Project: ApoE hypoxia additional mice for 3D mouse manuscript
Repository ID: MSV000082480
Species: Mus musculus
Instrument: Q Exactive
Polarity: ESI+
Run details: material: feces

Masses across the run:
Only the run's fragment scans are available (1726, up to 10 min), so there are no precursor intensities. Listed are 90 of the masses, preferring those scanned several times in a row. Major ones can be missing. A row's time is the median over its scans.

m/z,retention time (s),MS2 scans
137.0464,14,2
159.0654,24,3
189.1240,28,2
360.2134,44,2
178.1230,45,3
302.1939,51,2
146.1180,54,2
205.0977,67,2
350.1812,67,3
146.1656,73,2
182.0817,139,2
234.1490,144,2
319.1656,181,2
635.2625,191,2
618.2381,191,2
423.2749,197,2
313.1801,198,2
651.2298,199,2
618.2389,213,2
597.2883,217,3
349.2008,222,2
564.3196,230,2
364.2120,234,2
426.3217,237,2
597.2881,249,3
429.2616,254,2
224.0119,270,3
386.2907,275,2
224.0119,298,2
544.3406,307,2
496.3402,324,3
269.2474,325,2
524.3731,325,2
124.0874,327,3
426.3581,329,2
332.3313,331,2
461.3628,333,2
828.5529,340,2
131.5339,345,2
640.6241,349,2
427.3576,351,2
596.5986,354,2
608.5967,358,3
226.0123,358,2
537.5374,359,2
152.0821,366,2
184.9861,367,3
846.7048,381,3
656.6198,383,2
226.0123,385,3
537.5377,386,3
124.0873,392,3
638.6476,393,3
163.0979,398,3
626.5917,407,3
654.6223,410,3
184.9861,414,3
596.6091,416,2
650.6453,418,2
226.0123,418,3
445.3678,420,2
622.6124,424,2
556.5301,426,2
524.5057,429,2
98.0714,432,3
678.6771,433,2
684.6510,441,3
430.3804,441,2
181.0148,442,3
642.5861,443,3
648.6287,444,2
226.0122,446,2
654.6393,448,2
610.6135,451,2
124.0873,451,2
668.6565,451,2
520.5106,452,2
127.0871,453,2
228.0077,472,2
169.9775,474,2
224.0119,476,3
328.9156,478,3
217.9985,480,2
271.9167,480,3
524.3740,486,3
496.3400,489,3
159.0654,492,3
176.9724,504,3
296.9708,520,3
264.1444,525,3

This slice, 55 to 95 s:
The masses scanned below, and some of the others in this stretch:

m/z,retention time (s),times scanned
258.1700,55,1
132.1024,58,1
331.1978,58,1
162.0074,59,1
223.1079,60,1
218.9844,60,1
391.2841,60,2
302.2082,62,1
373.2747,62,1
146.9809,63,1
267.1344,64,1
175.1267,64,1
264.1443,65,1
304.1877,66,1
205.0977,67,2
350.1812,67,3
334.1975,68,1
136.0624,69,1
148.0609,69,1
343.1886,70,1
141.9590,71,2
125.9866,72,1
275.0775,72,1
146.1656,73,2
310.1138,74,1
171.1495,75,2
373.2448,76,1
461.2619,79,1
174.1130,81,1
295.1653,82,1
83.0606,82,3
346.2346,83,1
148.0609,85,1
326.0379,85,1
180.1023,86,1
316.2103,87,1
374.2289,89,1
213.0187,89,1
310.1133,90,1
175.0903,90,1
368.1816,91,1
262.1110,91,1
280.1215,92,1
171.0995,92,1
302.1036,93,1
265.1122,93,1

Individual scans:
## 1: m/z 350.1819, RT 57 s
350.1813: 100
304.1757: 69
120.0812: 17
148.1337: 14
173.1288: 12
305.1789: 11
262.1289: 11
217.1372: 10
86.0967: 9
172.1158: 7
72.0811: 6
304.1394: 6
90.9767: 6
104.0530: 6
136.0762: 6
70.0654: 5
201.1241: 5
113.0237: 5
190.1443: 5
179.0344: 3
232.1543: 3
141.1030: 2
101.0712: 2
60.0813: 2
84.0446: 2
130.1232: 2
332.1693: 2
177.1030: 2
Tentative composition C15H28NO8+.
Fragment ions: m/z 350.1813 C15H28NO8+ (precursor); m/z 304.1757 C14H26NO6+ loss of CH2O2; m/z 304.1394 C13H22NO7+ loss of C2H6O; m/z 262.1289 C11H20NO6+ loss of C4H8O2; m/z 190.1443 C9H20NO3+ loss of C6H8O5; m/z 148.1337 C7H18NO2+; m/z 136.0762 C8H10NO+; m/z 120.0812 C8H10N+; m/z 113.0237 C5H5O3+; m/z 86.0967 C5H12N+; m/z 72.0811 C4H10N+; m/z 70.0654 C4H8N+

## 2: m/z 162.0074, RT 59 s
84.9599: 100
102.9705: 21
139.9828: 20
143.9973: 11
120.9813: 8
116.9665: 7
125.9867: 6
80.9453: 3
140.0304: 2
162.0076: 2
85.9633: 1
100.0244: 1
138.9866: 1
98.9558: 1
Reads as inorganic or metal-containing ion.

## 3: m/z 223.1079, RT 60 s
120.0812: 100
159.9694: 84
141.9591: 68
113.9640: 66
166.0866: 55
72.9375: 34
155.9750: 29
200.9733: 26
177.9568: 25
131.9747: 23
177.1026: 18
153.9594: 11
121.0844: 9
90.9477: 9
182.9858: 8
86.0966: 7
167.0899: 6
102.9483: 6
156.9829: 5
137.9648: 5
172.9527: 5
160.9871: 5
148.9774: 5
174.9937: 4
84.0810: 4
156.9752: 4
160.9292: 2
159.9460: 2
[M+H]+ of C11H14N2O3: Glycyl-phenylalanine, NCC(=O)NC(Cc1ccccc1)C(=O)O, or an isomer much like it. Much of the strong signal is not assigned to this ion.

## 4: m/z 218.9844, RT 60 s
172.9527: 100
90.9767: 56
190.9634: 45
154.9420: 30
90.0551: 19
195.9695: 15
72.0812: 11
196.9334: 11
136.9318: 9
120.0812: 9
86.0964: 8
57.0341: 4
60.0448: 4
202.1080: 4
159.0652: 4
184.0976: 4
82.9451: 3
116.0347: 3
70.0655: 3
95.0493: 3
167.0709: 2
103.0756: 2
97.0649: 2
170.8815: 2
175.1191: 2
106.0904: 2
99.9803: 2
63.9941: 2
Reads as inorganic or metal-containing ion.

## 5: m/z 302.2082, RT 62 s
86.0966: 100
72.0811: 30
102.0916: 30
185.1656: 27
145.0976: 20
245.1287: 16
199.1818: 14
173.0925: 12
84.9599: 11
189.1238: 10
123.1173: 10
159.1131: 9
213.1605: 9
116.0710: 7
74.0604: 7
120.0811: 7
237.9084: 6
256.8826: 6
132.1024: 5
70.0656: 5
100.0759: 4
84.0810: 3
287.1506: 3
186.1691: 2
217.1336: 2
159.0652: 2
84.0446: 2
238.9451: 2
Likely formula C14H27N3O4 ([M+H]+, ion C14H28N3O4+). This scan alone may not settle the call.
Fragment ions: m/z 213.1605 C11H21N2O2+ loss of C3H7NO2; m/z 199.1818 C11H23N2O+ loss of C3H5NO3; m/z 189.1238 C8H17N2O3+ loss of C6H11NO; m/z 185.1656 C10H21N2O+ loss of C4H7NO3; m/z 173.0925 C7H13N2O3+ loss of C7H15NO; m/z 159.1131 C7H15N2O2+ loss of C7H13NO2; m/z 145.0976 C6H13N2O2+ loss of C8H15NO2; m/z 132.1024 C6H14NO2+ loss of C8H14N2O2; m/z 123.1173 C9H15+ loss of C5H13N3O4; m/z 120.0811 C8H10N+; m/z 116.0710 C5H10NO2+ loss of C9H18N2O2; m/z 102.0916 C5H12NO+; m/z 86.0966 C5H12N+; m/z 74.0604 C3H8NO+; m/z 72.0811 C4H10N+; m/z 70.0656 C4H8N+

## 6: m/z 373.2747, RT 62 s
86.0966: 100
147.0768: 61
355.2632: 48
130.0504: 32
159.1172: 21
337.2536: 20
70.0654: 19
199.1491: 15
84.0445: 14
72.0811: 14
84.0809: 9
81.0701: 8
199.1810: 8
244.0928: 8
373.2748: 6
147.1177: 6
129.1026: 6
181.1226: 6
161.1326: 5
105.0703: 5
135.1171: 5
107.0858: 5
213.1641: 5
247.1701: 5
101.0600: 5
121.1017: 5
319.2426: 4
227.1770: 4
Neutral losses: 2 H2O to 337.2536. By mass alone: 161.1326 C12H17+, 159.1172 C12H15+, 147.1177 C11H15+, 147.0768 C5H11N2O3+, 135.1171 C10H15+, 130.0504 C5H8NO3+, 129.1026 C6H13N2O+, 105.0703 C8H9+, 86.0966 C5H12N+, 84.0809 C5H10N+, 84.0445 C4H6NO+, 81.0701 C6H9+, 72.0811 C4H10N+, 70.0654 C4H8N+. Commonly read as 86.0966 (leucine or isoleucine immonium), 70.0654 (proline immonium), though other structures fit. No confident formula. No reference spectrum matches.

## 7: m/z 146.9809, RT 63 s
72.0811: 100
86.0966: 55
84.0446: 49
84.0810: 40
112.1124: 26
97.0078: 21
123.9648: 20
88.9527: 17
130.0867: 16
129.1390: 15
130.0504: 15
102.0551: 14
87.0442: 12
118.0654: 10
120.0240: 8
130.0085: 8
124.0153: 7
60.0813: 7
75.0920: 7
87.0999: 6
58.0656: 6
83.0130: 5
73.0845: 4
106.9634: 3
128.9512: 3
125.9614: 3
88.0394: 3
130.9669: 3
No confident formula. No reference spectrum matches.

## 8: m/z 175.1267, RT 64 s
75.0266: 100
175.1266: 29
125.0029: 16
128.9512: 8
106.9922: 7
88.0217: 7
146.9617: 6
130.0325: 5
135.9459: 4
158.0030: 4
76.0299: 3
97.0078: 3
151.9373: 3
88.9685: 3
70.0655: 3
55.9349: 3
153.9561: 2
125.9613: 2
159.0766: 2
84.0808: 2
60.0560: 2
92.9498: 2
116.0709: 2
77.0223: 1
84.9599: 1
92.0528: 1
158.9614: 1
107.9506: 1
Tentative composition C8H19N2S+.
Fragment ions: m/z 175.1266 C8H19N2S+ (precursor); m/z 88.0217 C3H6NS+ loss of C5H13N; m/z 75.0266 C3H7S+ loss of C5H12N2

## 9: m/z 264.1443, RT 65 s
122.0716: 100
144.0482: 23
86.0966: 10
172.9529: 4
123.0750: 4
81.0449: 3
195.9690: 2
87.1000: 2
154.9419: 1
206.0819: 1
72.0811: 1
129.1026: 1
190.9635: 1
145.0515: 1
By mass alone: 122.0716 C6H8N3+, 86.0966 C5H12N+. No confident formula. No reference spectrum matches.

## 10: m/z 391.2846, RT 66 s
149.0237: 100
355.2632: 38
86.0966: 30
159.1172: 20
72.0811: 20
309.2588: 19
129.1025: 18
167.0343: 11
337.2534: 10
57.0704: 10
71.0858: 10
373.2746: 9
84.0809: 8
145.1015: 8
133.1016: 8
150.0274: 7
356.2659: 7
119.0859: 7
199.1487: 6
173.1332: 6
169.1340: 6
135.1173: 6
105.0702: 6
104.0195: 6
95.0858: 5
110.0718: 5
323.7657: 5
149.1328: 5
Neutral losses: 2 H2O to 355.2632, 3 H2O to 337.2534. By mass alone: 173.1332 C13H17+, 169.1340 C9H17N2O+, 159.1172 C12H15+, 149.1328 C11H17+, 145.1015 C11H13+, 135.1173 C10H15+, 133.1016 C10H13+, 129.1025 C6H13N2O+, 119.0859 C9H11+, 110.0718 C5H8N3+, 105.0702 C8H9+, 95.0858 C7H11+, 86.0966 C5H12N+, 84.0809 C5H10N+, 72.0811 C4H10N+, 71.0858 C5H11+, 57.0704 C4H9+. Commonly read as 86.0966 (leucine or isoleucine immonium), though other structures fit. No confident formula. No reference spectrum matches.

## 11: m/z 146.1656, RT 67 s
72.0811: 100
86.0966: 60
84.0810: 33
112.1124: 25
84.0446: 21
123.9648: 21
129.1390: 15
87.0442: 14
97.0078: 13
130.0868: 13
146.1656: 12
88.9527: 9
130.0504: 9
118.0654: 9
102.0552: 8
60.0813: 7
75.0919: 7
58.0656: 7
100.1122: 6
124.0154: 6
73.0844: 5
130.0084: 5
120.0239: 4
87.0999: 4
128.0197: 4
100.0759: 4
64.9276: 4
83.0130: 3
Likely spermidine, NCCCCNCCCN (C7H19N3, [M+H]+). Class: Organonitrogen compounds. This scan alone may not settle the call.
Fragment ions: m/z 146.1656 C7H20N3+ (precursor); m/z 129.1390 C7H17N2+ loss of NH3; m/z 100.1122 C6H14N+ loss of CH6N2; m/z 86.0966 C5H12N+ loss of C2H8N2; m/z 75.0919 C3H11N2+ loss of C4H9N; m/z 72.0811 C4H10N+ (piece *CCCCN); m/z 60.0813 C3H10N+ loss of C4H10N2; m/z 58.0656 C3H8N+ loss of C4H12N2
Candidates for C7H19N3 [M+H]+, with the chance of each: 78% spermidine, NCCCCNCCCN; 22% not listed

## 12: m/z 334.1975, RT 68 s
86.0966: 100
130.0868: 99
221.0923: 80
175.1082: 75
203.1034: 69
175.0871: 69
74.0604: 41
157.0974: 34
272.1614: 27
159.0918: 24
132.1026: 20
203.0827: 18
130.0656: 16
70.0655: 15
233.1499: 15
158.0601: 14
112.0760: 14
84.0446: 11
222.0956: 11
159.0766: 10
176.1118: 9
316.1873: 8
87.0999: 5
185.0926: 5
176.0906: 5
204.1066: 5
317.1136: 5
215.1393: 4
Tentatively Thr-Thr-Leu, CC(C)CC(NC(=O)C(NC(=O)C(N)C(C)O)C(C)O)C(=O)O or a related isomer (C14H27N3O6, [M+H]+).
Fragment ions: m/z 316.1873 C14H26N3O5+ loss of H2O; m/z 272.1614 C12H22N3O4+ loss of C2H6O2; m/z 233.1499 C10H21N2O4+ loss of C4H7NO2; m/z 221.0923 C11H13N2O3+; m/z 215.1393 C10H19N2O3+ loss of C4H9NO3; m/z 203.1034 C8H15N2O4+ loss of C6H13NO2; m/z 203.0827 C11H11N2O2+; m/z 185.0926 C8H13N2O3+ loss of C6H15NO3; m/z 175.1082 C7H15N2O3+ loss of C7H13NO3; m/z 175.0871 C10H11N2O+; m/z 159.0918 C10H11N2+; m/z 159.0766 C6H11N2O3+ loss of C8H17NO3; m/z 158.0601 C10H8NO+; m/z 157.0974 C7H13N2O2+ loss of C7H15NO4; m/z 132.1026 C6H14NO2+; m/z 130.0868 C6H12NO2+; m/z 130.0656 C9H8N+; m/z 112.0760 C6H10NO+; m/z 86.0966 C5H12N+; m/z 84.0446 C4H6NO+; m/z 74.0604 C3H8NO+; m/z 70.0655 C4H8N+
Candidates for C14H27N3O6 [M+H]+, with the chance of each: 19% Thr-Thr-Leu, CC(C)CC(NC(=O)C(NC(=O)C(N)C(C)O)C(C)O)C(=O)O; 7% Thr-Thr-Ile, CCC(C)C(NC(=O)C(NC(=O)C(N)C(C)O)C(C)O)C(=O)O; 74% not listed

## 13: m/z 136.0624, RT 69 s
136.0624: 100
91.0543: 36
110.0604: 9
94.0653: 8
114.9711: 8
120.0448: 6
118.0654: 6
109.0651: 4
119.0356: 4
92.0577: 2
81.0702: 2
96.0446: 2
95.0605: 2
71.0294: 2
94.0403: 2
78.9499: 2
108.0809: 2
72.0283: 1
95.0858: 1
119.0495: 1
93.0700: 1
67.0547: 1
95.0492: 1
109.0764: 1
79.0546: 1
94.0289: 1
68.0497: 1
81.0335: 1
Tentative composition C5H6N5+.

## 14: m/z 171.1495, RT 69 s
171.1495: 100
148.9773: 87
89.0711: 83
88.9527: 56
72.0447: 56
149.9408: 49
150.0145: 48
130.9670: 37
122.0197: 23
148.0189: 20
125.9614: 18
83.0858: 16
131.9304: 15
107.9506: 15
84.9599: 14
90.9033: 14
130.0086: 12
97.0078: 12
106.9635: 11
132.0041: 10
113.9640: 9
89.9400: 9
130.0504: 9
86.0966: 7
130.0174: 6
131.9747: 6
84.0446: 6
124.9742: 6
The ion is C9H19N2O+. Much of the strong signal is not assigned to this ion.

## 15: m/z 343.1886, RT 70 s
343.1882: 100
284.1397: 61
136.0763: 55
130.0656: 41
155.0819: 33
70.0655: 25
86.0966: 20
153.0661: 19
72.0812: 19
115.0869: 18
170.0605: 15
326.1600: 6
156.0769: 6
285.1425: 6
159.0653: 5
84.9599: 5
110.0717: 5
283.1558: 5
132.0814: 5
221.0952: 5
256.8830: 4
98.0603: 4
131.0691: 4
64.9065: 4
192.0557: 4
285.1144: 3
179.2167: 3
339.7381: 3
Tentative composition C17H23N6O2+.
Fragment ions: m/z 343.1882 C17H23N6O2+ (precursor); m/z 284.1397 C16H18N3O2+ loss of CH5N3; m/z 283.1558 C16H19N4O+ loss of CH4N2O; m/z 170.0605 C11H8NO+ loss of C6H15N5O; m/z 156.0769 C6H10N3O2+ loss of C11H13N3; m/z 155.0819 C7H11N2O2+ loss of C10H12N4; m/z 153.0661 C7H9N2O2+ loss of C10H14N4; m/z 136.0763 C8H10NO+; m/z 132.0814 C9H10N+; m/z 130.0656 C9H8N+; m/z 115.0869 C5H11N2O+; m/z 110.0717 C5H8N3+; m/z 98.0603 C5H8NO+; m/z 86.0966 C5H12N+; m/z 72.0812 C4H10N+; m/z 70.0655 C4H8N+
Candidates for C17H22N6O2 [M+H]+, with the chance of each: 35% NC(N)=NCCCC1NC(=O)C(Cc2c[nH]c3ccccc23)NC1=O; 65% not listed

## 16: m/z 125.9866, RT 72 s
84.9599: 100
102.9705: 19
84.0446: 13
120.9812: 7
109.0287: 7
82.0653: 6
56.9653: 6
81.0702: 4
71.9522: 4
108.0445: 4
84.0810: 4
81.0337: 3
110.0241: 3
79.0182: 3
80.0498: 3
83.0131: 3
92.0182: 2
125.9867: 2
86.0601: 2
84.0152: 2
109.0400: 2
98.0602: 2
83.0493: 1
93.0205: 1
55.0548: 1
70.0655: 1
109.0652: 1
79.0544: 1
Probably not a sample metabolite as such: calcium adduct ion, CaC3H4NO2+.

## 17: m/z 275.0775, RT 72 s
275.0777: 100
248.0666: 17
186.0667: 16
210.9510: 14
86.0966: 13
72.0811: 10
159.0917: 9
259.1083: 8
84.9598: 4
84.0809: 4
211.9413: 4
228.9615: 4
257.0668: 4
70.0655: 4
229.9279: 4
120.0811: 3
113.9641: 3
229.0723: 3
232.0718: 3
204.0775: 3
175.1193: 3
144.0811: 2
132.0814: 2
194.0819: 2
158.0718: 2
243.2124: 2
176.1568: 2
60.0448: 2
Tentative composition C12H11N4O4+.

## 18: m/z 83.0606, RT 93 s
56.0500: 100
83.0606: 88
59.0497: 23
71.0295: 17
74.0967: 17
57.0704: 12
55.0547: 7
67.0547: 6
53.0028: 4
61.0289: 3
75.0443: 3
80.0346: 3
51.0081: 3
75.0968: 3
Likely formula C4H6N2 ([M+H]+, ion C4H7N2+).
Fragment ions: m/z 83.0606 C4H7N2+ (precursor); m/z 56.0500 C3H6N+ loss of HCN
Candidates for C4H6N2 [M+H]+, with the chance of each: 31% Fomepizole, Cc1cn[nH]c1; 6% 4-methylimidazole, Cc1cnc[nH]1; 63% not listed

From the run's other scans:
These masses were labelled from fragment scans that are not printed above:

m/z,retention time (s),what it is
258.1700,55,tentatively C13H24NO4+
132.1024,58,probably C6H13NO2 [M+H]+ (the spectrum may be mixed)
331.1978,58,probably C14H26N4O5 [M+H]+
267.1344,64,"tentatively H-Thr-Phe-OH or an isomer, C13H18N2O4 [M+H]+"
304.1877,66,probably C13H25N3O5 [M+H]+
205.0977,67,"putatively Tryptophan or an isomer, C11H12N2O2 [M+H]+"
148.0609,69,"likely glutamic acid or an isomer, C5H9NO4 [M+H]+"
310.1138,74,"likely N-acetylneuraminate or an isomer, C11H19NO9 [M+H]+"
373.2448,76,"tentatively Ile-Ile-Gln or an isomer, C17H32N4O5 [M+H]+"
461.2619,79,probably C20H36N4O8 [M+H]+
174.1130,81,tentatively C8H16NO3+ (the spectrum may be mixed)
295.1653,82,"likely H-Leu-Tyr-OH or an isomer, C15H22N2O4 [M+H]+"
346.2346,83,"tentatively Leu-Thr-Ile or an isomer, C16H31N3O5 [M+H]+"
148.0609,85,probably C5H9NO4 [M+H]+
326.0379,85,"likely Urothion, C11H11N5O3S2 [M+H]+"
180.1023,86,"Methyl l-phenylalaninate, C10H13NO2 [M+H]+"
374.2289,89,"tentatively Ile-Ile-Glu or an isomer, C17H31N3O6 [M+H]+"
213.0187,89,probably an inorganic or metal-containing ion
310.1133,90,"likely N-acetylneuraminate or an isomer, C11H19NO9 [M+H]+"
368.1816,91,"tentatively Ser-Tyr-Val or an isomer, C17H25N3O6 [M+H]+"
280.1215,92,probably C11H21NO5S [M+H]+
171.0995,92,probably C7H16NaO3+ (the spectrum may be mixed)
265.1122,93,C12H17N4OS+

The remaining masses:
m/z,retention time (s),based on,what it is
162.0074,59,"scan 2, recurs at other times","probably an inorganic or metal-containing ion (perhaps background, or a peak's tail)"
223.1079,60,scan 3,"likely Glycyl-phenylalanine or an isomer, C11H14N2O3 [M+H]+ (the spectrum may be mixed)"
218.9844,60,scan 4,probably an inorganic or metal-containing ion
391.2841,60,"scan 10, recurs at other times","unassigned (perhaps background, or a peak's tail)"
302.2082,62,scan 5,probably C14H27N3O4 [M+H]+
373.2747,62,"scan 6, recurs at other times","unassigned (perhaps background, or a peak's tail)"
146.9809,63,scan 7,unassigned
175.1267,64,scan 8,tentatively C8H19N2S+
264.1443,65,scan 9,unassigned
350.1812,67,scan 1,tentatively C15H28NO8+
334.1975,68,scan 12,"tentatively Thr-Thr-Leu or an isomer, C14H27N3O6 [M+H]+"
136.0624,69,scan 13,tentatively C5H6N5+
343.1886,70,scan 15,tentatively C17H23N6O2+
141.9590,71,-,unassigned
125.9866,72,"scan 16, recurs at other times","probably a calcium adduct ion (perhaps background, or a peak's tail)"
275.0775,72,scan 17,tentatively C12H11N4O4+
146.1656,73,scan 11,"likely spermidine, C7H19N3 [M+H]+"
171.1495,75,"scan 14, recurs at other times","probably C9H19N2O+ (the spectrum may be mixed) (perhaps background, or a peak's tail)"
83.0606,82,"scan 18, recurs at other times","probably C4H6N2 [M+H]+ (perhaps background, or a peak's tail)"
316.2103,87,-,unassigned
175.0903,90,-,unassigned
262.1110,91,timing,probably [M+H-H2O]+ of the molecule that gives 280.1215 (C11H21NO5S)
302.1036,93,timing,probably [M+Na]+ of the molecule that gives 280.1215 (C11H21NO5S)

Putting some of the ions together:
- At 92 s, 3 masses probably come from one molecule, C11H21NO5S: 280.1215 [M+H]+, 302.1036 [M+Na]+ and 262.1110 [M+H-H2O]+.